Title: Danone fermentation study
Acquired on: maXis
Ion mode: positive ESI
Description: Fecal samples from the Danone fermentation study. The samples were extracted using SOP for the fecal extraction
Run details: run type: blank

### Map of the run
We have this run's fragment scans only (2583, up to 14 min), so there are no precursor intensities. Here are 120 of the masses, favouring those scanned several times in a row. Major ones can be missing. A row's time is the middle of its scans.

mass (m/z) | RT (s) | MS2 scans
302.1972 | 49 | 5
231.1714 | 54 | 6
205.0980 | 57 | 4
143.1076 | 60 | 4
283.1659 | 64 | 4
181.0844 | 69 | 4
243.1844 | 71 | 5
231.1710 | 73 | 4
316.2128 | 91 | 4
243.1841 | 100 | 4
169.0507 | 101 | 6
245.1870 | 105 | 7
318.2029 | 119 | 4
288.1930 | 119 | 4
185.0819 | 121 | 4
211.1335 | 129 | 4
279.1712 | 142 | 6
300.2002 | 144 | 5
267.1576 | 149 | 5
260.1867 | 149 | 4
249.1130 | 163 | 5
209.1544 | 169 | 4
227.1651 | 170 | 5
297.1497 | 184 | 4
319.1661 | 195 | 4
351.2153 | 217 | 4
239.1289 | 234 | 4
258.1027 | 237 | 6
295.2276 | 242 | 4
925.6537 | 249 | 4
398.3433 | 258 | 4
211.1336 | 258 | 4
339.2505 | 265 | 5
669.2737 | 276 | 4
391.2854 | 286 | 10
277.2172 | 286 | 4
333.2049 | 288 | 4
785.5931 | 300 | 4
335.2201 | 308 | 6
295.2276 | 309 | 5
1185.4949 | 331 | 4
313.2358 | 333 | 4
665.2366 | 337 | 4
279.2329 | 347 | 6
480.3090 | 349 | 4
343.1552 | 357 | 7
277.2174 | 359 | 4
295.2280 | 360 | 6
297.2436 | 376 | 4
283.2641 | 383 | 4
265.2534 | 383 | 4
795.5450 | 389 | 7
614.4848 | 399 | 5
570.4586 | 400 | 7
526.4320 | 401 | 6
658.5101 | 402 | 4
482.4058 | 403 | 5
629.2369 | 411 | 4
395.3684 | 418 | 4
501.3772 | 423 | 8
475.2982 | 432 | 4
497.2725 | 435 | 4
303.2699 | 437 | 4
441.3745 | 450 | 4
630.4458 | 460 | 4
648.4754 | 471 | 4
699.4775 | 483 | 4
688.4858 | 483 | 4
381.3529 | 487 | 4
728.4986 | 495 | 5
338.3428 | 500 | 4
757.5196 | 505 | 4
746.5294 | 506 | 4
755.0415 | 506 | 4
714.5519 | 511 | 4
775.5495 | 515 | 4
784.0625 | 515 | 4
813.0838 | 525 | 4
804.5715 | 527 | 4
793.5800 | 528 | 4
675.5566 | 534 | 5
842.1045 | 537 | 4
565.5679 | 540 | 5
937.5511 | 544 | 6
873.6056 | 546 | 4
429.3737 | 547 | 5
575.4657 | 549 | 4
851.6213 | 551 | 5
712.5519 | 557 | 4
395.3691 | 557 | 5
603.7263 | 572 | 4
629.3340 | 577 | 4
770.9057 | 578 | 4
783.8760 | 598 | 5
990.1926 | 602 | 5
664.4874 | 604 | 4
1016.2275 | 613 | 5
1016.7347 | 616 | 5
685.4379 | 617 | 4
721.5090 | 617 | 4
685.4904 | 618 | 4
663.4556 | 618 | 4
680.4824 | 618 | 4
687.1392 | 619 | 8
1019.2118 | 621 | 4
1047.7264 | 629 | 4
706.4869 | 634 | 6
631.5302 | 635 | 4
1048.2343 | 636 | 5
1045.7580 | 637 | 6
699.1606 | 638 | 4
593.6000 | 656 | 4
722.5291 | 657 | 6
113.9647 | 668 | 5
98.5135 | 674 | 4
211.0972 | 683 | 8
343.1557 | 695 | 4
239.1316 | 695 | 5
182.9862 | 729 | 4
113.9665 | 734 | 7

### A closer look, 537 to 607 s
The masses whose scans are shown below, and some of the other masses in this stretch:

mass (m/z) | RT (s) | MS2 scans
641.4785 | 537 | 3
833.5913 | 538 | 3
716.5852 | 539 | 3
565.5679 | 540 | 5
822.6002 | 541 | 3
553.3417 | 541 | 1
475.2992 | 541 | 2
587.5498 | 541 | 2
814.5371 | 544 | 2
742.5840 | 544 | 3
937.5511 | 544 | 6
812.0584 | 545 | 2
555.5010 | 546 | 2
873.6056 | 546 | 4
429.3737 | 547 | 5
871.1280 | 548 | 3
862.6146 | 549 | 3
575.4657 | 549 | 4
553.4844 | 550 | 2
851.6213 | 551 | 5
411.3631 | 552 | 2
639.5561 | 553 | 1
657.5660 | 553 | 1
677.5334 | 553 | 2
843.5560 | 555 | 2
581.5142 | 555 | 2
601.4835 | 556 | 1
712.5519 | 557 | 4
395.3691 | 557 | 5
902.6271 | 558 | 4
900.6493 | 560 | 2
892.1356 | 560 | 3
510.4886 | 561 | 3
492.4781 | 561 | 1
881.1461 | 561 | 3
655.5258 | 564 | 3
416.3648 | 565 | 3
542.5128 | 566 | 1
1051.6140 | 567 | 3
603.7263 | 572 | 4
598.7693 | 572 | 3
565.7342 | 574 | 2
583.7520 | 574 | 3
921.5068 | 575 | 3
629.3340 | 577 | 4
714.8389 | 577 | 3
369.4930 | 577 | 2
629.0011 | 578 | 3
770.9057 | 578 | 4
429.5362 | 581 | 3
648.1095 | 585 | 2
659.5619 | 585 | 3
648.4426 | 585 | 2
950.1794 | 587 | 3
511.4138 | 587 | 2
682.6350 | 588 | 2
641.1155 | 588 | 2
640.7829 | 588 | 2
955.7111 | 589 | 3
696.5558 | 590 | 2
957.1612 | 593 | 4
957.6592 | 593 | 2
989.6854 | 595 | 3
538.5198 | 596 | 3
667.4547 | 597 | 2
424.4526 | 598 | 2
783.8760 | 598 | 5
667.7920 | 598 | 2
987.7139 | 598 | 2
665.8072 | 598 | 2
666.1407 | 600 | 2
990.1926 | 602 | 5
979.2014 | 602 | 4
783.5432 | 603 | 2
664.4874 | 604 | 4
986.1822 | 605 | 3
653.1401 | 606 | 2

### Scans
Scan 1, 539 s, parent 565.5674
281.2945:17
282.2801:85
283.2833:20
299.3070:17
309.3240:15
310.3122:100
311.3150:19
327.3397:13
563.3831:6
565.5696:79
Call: Likely N-[2-(hexadecanoylamino)ethyl]octadecanamide, CCCCCCCCCCCCCCCCCC(=O)NCCNC(=O)CCCCCCCCCCCCCCC or a close isomer (C36H72N2O2, [M+H]+). (p = 0.71) Likely class: Fatty Acyls. A better scan would help confirm this.

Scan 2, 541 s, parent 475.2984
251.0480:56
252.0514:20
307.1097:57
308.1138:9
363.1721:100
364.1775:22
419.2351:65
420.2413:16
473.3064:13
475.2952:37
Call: Precursor loses C4H8 to 419.2351. Fragment formulas: 419.2351 C24H36O4P+, 363.1721 C20H28O4P+, 307.1097 C16H20O4P+. C28H44O4P+; most likely C28H43O4P as [M+H]+. No structure assigned. (p = 0.87) Likely class: Organic phosphoric acids and derivatives.

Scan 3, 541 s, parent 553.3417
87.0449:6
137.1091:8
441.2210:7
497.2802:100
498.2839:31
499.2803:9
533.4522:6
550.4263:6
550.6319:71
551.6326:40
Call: Precursor loses C4H8 to 497.2802. By mass alone: 137.1091 C8H13N2+, 87.0449 C4H7O2+. No formula scored well. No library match.

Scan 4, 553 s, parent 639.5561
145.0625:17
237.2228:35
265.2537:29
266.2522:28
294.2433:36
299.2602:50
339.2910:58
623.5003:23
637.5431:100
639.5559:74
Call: Assigned ions: 339.2910 C21H39O3+, 299.2602 C18H35O3+. Ion formula C39H75O6+; adduct and structure open.

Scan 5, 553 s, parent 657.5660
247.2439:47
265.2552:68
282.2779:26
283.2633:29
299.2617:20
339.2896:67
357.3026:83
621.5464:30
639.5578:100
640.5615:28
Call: Precursor loses H2O to 639.5578, 2 H2O to 621.5464. Peaks explained: 639.5578 C39H75O6+, 621.5464 C39H73O5+, 357.3026 C21H41O4+, 339.2896 C21H39O3+, 265.2552 C18H33O+, 247.2439 C18H31+. Ion formula probably C39H77O7+. (p = 0.87)

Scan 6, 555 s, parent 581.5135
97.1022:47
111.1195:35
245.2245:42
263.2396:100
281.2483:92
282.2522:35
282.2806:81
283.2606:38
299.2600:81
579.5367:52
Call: Peaks explained: 281.2483 C18H33O2+, 263.2396 C18H31O+. Ion formula probably C36H69O5+.

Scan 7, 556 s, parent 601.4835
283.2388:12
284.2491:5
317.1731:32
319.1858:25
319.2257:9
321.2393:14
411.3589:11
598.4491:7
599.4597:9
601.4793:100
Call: Ion formula probably C36H66NaO5+. This ion alone may not settle the call.

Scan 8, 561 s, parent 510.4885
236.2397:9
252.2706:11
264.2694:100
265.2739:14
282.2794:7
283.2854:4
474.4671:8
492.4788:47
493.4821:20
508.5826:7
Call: Assigned product ions: 492.4788 C32H62NO2+, 474.4671 C32H60NO+, 282.2794 C18H36NO+, 264.2694 C18H34N+, 252.2706 C17H34N+, 236.2397 C16H30N+. The fragments point to ceramide: Cer 18:1;O2/14:0, C32H63NO3, [M+H]+. Double-bond positions are not determined.

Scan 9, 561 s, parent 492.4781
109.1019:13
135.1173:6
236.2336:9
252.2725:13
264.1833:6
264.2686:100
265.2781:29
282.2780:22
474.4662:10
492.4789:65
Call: Elutes with scan 8, and the two masses fit one molecule, C32H63NO3, as [M+H]+ there and [M+H-H2O]+ here. The ion is then C32H62NO2+.

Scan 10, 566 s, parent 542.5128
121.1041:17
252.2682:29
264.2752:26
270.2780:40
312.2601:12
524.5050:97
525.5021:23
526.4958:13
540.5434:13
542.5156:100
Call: Precursor loses H2O to 524.5050. Assigned ions: 524.5050 C33H66NO3+, 252.2682 C17H34N+. C33H68NO4+; most likely C33H67NO4 as [M+H]+. No structure assigned.

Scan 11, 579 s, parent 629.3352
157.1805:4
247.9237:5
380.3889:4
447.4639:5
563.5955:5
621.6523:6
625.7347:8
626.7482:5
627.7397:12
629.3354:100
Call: No formula scored well. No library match.

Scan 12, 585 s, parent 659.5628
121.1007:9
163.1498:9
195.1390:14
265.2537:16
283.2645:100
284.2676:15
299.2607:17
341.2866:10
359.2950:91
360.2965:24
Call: Fragment formulas: 359.2950 C24H39O2+, 299.2607 C18H35O3+, 283.2645 C18H35O2+. C42H75O5+; most likely C42H74O5 as [M+H]+. No structure assigned. (p = 0.85) Likely class: Steroids and steroid derivatives.

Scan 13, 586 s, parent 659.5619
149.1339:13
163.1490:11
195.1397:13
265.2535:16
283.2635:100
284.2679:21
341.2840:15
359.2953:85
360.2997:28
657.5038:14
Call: Peaks explained: 359.2953 C24H39O2+, 283.2635 C18H35O2+, 265.2535 C18H33O+. C42H75O5+; most likely C42H74O5 as [M+H]+. No structure assigned. (p = 0.85) Likely class: Steroids and steroid derivatives.

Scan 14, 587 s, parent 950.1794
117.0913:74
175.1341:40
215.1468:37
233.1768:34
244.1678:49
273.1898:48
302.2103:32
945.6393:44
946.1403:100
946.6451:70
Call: No formula scored well. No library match.

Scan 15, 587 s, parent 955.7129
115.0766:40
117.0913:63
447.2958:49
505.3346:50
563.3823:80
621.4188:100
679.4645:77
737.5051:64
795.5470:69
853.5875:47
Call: By mass alone: 115.0766 C6H11O2+. No formula scored well. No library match.

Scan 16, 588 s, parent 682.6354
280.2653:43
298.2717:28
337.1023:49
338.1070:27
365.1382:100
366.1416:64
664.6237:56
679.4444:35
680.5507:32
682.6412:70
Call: Precursor loses H2O to 664.6237. Peaks explained: 664.6237 C42H82NO4+, 280.2653 C18H34NO+. Ion formula C42H84NO5+; adduct and structure open.

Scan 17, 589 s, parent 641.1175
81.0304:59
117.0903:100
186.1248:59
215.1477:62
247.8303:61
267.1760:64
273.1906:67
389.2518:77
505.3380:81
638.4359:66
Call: Ion formula probably C30H25O16+. A better scan would help confirm this. Much of the strong signal is not assigned to this ion.

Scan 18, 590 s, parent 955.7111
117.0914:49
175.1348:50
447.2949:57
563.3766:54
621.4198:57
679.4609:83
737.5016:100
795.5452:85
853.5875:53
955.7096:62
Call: No formula scored well. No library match.

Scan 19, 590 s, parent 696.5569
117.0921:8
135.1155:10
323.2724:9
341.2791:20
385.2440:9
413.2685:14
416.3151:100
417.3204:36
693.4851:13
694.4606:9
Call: Assigned ions: 416.3151 C26H42NO3+, 413.2685 C26H37O4+, 117.0921 C6H13O2+. C44H74NO5+; most likely C44H73NO5 as [M+H]+. No structure assigned. (p = 0.75).
Structure candidates for C44H73NO5 [M+H]+, most likely first: 0.19 CCCCCC=CCC=CCCCCCCCC(=O)OC1CCC2(C)C(CCC3C2CCC2(C)C(C(C)CCC(=O)NCC(=O)O)CCC32)C1; 0.04 CCCCCC=CCC=CCCCCCCCC(=O)OC(COC(=O)CCCCCCCC=CCCCCCCCCO)Nc1ccccc1 (in silico); 0.03 CCCCCC=CCC=CCCCCCCCC(=O)OC(COC(=O)CCCCCCCC=CCCCCCCCC)Nc1cccc(O)c1 (in silico); 0.74 other

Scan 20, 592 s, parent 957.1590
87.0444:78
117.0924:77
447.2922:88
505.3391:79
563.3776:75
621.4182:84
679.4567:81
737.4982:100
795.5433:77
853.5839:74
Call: By mass alone: 117.0924 C6H13O2+, 87.0444 C4H7O2+. No formula scored well. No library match.

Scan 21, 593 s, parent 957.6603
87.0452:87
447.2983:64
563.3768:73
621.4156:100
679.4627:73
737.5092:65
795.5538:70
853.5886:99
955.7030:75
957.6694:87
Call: By mass alone: 87.0452 C4H7O2+. No formula scored well. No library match.

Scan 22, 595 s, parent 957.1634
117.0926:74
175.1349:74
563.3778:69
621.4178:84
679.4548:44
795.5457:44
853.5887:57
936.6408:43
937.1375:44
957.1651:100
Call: By mass alone: 117.0926 C6H13O2+. No formula scored well. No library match.

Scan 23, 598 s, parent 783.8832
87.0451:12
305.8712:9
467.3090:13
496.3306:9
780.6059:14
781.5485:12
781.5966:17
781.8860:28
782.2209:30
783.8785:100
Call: By mass alone: 87.0451 C4H7O2+. No formula scored well. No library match.

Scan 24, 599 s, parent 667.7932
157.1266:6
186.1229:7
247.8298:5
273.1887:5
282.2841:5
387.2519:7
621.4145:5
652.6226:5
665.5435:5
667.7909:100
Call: Reads as inorganic or metal-containing ion. A better scan would help confirm this. (p = 0.78)

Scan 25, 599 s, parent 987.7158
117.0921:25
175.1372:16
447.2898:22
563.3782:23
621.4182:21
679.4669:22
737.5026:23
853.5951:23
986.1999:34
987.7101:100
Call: By mass alone: 117.0921 C6H13O2+. No formula scored well. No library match.

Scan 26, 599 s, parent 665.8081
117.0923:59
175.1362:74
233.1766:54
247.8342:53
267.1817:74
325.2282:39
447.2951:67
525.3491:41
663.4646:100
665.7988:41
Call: Reads as inorganic or metal-containing ion. A better scan would help confirm this. (p = 0.55)

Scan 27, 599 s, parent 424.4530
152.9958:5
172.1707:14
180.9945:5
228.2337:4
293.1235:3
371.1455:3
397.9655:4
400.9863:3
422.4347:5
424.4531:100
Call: Ion formula probably C28H58NO+. A better scan would help confirm this.

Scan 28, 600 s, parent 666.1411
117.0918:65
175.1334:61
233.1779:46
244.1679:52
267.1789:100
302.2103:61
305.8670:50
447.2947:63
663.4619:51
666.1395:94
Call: Reads as inorganic or metal-containing ion. A better scan would help confirm this. (p = 0.77)

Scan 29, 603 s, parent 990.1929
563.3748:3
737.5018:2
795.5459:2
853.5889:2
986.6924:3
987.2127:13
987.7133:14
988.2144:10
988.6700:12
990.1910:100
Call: No formula scored well. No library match.

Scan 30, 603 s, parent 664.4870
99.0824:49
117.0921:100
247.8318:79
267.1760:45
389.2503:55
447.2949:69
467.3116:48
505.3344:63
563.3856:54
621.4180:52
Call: By mass alone: 117.0921 C6H13O2+. No formula scored well. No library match.

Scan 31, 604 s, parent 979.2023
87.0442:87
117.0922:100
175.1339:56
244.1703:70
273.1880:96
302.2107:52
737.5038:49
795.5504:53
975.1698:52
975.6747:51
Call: By mass alone: 117.0922 C6H13O2+, 87.0442 C4H7O2+. No formula scored well. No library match.

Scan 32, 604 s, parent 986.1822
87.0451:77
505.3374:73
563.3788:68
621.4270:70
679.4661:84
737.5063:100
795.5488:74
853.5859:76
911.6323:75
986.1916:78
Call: By mass alone: 87.0451 C4H7O2+. No formula scored well. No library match.

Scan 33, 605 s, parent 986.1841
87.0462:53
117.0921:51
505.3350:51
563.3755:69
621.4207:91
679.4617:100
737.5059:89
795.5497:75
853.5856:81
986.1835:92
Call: By mass alone: 117.0921 C6H13O2+. No formula scored well. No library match.

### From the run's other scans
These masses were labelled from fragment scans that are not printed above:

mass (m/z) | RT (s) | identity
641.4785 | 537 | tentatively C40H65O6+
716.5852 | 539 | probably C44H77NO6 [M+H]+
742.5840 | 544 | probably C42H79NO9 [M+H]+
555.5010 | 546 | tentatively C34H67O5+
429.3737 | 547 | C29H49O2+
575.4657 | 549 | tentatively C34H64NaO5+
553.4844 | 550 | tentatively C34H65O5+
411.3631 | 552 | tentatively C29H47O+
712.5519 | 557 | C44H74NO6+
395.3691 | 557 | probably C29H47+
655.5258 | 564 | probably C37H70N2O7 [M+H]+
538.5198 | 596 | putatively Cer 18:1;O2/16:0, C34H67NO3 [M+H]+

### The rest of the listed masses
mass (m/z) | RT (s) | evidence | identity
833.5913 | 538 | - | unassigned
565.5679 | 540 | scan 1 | likely N-[2-(hexadecanoylamino)ethyl]octadecanamide or an isomer, C36H72N2O2 [M+H]+, usually a lab contaminant
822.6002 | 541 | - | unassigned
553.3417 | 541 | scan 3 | unassigned
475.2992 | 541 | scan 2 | probably C28H43O4P [M+H]+
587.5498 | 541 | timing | probably [M+Na]+ of the molecule that gives 565.5679 (likely N-[2-(hexadecanoylamino)ethyl]octadecanamide or an isomer), usually a lab contaminant
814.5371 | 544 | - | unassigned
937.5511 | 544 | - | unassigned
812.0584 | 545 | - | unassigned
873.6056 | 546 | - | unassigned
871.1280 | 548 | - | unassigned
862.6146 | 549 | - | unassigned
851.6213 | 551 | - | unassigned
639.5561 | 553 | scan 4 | probably C39H75O6+
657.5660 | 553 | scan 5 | tentatively C39H77O7+
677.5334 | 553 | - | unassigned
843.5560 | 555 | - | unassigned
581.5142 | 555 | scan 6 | tentatively C36H69O5+
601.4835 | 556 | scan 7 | tentatively C36H66NaO5+
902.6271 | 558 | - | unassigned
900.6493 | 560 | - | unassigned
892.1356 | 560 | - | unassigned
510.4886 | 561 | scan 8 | Cer 18:1;O2/14:0, C32H63NO3 [M+H]+
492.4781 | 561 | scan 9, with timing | probably [M+H-H2O]+ of the molecule that gives 510.4886 (Cer 18:1;O2/14:0)
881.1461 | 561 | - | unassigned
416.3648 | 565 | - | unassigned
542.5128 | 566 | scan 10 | probably C33H67NO4 [M+H]+
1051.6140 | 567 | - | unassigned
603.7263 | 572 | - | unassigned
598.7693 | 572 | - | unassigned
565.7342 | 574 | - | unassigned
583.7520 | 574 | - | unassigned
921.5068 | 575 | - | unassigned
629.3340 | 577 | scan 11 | unassigned
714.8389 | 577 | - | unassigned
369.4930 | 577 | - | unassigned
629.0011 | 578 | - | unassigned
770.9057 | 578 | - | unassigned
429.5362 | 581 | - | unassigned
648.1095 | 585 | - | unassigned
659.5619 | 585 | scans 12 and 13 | probably C42H74O5 [M+H]+
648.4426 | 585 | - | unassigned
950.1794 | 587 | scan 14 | unassigned
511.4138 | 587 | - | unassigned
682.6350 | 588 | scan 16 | probably C42H84NO5+
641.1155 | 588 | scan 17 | tentatively C30H25O16+ (the spectrum may be mixed)
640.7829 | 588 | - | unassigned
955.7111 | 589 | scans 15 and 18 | unassigned
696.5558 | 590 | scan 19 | probably C44H73NO5 [M+H]+
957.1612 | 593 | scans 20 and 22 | unassigned
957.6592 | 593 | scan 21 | unassigned
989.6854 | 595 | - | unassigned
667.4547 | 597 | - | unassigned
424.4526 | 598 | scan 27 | tentatively C28H58NO+
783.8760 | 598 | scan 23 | unassigned
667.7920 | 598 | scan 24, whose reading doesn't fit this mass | unassigned
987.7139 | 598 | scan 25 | unassigned
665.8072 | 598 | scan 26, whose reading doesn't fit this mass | unassigned
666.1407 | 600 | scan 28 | probably an inorganic or metal-containing ion
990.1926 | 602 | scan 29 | unassigned
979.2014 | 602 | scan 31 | unassigned
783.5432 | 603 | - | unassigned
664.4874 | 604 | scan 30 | unassigned
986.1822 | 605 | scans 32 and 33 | unassigned
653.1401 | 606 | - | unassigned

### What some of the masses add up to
- At 540 s, 2 masses probably come from one molecule, likely N-[2-(hexadecanoylamino)ethyl]octadecanamide or an isomer (C36H72N2O2), usually a lab contaminant: 565.5679 [M+H]+ and 587.5498 [M+Na]+.
- At 561 s, 2 masses probably come from one molecule, Cer 18:1;O2/14:0 (C32H63NO3): 510.4886 [M+H]+ and 492.4781 [M+H-H2O]+.